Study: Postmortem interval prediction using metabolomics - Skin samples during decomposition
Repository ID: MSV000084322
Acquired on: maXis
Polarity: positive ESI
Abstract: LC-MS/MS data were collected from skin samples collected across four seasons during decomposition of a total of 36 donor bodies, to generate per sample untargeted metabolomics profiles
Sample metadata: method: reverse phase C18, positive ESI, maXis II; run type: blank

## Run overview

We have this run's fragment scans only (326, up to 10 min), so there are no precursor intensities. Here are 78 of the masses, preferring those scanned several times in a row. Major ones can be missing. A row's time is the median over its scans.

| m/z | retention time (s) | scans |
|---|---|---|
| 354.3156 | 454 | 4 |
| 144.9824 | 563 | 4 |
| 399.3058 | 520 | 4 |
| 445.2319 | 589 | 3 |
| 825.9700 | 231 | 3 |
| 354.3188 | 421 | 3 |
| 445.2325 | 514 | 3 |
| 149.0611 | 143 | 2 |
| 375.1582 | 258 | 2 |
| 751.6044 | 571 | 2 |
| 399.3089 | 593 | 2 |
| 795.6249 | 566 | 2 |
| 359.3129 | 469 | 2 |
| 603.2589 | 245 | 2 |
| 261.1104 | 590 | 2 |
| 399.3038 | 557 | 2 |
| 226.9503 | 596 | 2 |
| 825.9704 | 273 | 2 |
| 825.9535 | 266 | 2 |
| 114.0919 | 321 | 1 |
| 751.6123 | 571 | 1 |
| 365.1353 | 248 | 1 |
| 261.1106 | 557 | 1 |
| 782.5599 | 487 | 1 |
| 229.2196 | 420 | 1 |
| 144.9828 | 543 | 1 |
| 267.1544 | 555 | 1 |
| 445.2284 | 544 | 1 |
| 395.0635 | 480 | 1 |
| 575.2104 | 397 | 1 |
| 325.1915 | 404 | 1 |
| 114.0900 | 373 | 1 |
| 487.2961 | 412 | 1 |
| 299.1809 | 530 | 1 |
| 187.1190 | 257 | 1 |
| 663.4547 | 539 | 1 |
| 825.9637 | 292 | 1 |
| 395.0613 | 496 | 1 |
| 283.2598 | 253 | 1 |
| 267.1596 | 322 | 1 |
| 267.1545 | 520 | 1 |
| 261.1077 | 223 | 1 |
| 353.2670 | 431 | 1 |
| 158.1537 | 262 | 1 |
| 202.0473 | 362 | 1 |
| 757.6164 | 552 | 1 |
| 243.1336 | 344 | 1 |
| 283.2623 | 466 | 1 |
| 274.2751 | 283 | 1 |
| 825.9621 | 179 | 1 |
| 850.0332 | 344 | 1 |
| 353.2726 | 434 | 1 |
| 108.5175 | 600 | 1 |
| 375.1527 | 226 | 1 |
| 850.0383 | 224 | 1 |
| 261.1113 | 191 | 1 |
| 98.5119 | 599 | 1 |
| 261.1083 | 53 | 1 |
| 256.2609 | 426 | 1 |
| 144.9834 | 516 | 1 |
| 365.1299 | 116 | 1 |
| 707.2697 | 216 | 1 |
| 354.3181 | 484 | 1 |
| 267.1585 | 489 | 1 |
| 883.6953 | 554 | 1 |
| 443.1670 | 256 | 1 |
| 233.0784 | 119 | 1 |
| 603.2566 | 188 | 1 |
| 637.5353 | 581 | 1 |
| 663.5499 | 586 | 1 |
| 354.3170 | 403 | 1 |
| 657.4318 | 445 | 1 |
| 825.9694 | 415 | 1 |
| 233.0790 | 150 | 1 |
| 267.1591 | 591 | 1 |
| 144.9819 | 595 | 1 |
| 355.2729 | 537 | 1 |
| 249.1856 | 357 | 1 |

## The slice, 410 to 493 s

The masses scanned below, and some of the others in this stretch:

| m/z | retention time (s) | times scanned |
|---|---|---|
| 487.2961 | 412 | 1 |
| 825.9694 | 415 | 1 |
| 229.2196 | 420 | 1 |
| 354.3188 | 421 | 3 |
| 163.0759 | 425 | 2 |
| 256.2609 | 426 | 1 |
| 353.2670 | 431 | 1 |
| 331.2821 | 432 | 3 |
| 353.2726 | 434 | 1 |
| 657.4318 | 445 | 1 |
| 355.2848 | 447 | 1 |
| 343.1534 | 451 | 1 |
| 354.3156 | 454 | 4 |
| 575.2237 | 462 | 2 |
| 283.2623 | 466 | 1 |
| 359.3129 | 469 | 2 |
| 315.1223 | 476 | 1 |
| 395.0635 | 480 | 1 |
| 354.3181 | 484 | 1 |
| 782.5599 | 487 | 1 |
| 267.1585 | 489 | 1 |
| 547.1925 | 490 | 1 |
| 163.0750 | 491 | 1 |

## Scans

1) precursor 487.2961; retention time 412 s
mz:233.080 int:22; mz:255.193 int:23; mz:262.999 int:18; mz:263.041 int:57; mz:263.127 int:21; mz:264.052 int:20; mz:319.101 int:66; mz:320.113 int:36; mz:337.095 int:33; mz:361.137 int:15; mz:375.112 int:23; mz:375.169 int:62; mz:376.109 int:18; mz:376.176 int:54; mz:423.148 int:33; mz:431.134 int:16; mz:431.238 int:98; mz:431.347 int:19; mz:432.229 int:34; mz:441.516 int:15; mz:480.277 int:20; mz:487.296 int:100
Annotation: Tentatively CC(C)(C)c1cc2c(c(C(C)(C)C)c1)OP(=O)(O)Oc1c(cc(C(C)(C)C)cc1C(C)(C)C)C2 (C29H43O4P, [M+H]+).

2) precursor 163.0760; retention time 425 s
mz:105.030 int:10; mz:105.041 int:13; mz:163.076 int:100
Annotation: Ion formula probably C10H11O2+. This scan alone may not settle the call.

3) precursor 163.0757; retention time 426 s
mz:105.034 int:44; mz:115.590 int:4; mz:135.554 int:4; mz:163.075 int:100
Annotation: The ion is C10H11O2+. This scan alone may not settle the call. Confidence 0.95.
Structure candidates, most likely first: Benzoylacetone, CC(=O)CC(=O)c1ccccc1 as [M+H]+ 26% | Allyl benzoate, C=CCOC(=O)c1ccccc1 as [M+H]+ 17% | 3-hydroxypropyl benzoate, O=C(OCCCO)c1ccccc1 as [M+H-H2O]+ 3% | something else 54%
Assigned peaks: 105.034 C7H5O+ loss of C3H6O | 163.075 C10H11O2+ (precursor)

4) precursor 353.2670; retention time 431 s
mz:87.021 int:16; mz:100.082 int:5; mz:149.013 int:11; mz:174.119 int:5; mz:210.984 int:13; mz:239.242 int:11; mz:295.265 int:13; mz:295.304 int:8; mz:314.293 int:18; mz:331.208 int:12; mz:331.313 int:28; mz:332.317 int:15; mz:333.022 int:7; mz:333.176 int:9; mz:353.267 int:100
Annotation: The ion is C19H38NaO4+. Another ion of the same compound would help confirm this.

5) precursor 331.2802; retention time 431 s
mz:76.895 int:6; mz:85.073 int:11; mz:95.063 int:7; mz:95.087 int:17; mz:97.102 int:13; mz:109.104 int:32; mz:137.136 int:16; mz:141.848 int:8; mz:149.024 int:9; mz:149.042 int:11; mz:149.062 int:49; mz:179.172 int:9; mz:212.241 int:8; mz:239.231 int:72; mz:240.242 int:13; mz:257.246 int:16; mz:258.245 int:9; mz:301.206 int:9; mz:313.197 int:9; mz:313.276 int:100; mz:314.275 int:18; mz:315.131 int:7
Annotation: The ion is C19H39O4+. This scan alone may not settle the call. Much of the strong signal is not assigned to this ion.

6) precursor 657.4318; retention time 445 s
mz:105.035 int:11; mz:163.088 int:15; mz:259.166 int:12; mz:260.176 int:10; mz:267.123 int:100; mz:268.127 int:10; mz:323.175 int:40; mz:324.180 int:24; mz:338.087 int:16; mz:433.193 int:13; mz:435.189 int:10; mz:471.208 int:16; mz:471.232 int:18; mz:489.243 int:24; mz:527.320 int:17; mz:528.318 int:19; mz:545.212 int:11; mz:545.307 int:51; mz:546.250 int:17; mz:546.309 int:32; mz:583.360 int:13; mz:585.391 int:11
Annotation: The ion is C39H61O8+. This scan alone may not settle the call. Much of the strong signal is not assigned to this ion.

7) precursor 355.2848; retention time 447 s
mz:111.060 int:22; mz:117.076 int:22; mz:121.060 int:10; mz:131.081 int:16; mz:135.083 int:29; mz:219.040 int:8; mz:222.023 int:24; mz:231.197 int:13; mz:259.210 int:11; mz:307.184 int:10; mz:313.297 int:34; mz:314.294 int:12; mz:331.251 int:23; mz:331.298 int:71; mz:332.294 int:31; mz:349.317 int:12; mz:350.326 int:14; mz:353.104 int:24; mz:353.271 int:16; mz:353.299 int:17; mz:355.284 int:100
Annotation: Ion formula probably C21H39O4+. This scan alone may not settle the call. Much of the strong signal is not assigned to this ion.

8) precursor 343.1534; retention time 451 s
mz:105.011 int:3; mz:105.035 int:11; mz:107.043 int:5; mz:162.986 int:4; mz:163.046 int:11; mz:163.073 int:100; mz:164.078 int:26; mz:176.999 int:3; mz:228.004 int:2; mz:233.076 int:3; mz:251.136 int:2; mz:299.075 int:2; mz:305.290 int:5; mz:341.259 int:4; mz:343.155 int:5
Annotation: The ion is C20H23O5+. This scan alone may not settle the call. Much of the strong signal is not assigned to this ion.

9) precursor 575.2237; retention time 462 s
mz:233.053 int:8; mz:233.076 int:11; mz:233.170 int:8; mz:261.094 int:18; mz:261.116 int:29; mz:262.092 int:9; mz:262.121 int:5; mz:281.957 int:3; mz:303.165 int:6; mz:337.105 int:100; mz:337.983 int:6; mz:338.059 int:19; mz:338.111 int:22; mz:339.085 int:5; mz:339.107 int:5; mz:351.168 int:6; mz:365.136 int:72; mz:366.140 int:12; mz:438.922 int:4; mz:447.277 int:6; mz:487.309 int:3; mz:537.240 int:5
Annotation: C31H36NaO9+; most likely C31H36O9 as [M+Na]+. No structure assigned. Confidence 0.76.
Assigned peaks: 233.076 C11H14NaO4+ | 351.168 C15H27O9+

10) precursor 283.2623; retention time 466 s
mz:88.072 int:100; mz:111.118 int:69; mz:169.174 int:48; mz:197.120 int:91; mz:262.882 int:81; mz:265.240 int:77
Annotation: Ion formula probably C18H35O2+. Much of the strong signal is not assigned to this ion.

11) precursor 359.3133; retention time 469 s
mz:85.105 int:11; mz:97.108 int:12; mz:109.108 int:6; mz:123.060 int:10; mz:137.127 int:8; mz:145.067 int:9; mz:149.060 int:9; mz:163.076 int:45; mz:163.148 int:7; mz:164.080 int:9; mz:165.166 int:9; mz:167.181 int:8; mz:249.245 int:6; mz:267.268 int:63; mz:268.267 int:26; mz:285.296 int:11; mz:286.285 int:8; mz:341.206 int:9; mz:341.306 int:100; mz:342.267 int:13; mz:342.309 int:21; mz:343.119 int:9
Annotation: C21H43O4+; most likely C21H42O4 as [M+H]+. No structure assigned. Confidence 0.85.
Assigned peaks: 163.148 C12H19+ | 167.181 C12H23+ | 267.268 C18H35O+ loss of C3H8O3 | 341.306 C21H41O3+ loss of H2O

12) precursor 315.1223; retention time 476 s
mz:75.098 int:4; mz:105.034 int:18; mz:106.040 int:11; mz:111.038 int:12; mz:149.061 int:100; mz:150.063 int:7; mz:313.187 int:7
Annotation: [M+H]+ of C18H18O5, probably Diethylene glycol dibenzoate, O=C(OCCOCCOC(=O)c1ccccc1)c1ccccc1. Confidence 0.83.
Structure candidates for C18H18O5 [M+H]+, most likely first: Diethylene glycol dibenzoate, O=C(OCCOCCOC(=O)c1ccccc1)c1ccccc1 83% | something else 17%
Assigned peaks: 105.034 C7H5O+ benzoyl | 149.061 C9H9O2+ (piece *CCOC(=O)c1ccccc1)

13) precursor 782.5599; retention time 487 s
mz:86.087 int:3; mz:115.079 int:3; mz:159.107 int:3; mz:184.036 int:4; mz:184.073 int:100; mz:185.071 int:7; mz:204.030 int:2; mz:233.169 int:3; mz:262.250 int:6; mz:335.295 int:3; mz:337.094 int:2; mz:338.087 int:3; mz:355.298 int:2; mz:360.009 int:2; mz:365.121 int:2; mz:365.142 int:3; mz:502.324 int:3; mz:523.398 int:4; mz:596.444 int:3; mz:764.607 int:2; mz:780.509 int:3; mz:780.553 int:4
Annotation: A weak lead: PC 36:4, C44H80NO8P, [M+H]+. Confidence 0.55.
Assigned peaks: 184.036 C4H11NO5P+ | 184.073 C5H15NO4P+

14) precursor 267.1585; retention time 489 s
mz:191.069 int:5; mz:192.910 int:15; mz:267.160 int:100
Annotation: The ion is C15H23O4+. This scan alone may not settle the call.

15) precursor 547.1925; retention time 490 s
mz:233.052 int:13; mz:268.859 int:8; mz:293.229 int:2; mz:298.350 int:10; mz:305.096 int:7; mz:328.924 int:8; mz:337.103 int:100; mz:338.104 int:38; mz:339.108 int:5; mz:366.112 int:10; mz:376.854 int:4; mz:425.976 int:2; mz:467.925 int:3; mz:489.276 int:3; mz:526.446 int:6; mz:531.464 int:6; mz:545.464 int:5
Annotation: Tentative formulas, best first: C24H36O12P+, score 0.09. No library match.

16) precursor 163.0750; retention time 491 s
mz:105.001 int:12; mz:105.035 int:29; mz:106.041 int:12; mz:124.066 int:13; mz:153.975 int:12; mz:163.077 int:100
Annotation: C10H11O2+; most likely C10H10O2 as [M+H]+. No structure assigned. Confidence 0.86.
Structure candidates for C10H10O2 [M+H]+, most likely first: Benzoylacetone, CC(=O)CC(=O)c1ccccc1 38% | Allyl benzoate, C=CCOC(=O)c1ccccc1 13% | 1-(7-methoxycyclohepta-1,3,4,6-tetraen-1-yl)ethanone, COC1=CC=C=CC=C1C(C)=O 10% | something else 39%
Assigned peaks: 105.035 C7H5O+ loss of C3H6O | 163.077 C10H11O2+ (precursor)

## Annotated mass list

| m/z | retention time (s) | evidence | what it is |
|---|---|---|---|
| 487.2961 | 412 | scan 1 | tentatively CC(C)(C)c1cc2c(c(C(C)(C)C)c1)OP(=O)(O)Oc1c(cc(C(C)(C)C)cc1C(C)(C)C)C2, C29H43O4P [M+H]+, usually a lab contaminant |
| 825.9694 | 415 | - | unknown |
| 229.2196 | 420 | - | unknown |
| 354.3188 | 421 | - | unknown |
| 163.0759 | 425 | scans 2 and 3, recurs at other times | tentatively C10H11O2+ (perhaps background, or a peak's tail) |
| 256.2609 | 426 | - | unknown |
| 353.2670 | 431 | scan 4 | probably C19H38NaO4+ |
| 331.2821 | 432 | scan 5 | probably C19H39O4+ (the spectrum may be mixed) |
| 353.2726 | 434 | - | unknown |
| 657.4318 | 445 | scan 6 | probably C39H61O8+ (the spectrum may be mixed) |
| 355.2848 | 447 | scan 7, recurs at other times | tentatively C21H39O4+ (the spectrum may be mixed) (perhaps background, or a peak's tail) |
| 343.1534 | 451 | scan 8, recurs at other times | probably C20H23O5+ (the spectrum may be mixed) (perhaps background, or a peak's tail) |
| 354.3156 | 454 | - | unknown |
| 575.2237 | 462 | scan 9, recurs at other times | probably C31H36O9 [M+Na]+ (perhaps background, or a peak's tail) |
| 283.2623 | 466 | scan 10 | tentatively C18H35O2+ (the spectrum may be mixed) |
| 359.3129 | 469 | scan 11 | probably C21H42O4 [M+H]+ |
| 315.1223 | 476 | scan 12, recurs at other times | likely Diethylene glycol dibenzoate, C18H18O5 [M+H]+, usually a lab contaminant (perhaps background, or a peak's tail) |
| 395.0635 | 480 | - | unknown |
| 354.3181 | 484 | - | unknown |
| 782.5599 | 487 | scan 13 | tentatively PC 36:4, C44H80NO8P [M+H]+ |
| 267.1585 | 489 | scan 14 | probably C15H23O4+ |
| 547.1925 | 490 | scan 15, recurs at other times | unknown (perhaps background, or a peak's tail) |
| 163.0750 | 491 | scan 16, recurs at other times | probably C10H10O2 [M+H]+ (perhaps background, or a peak's tail) |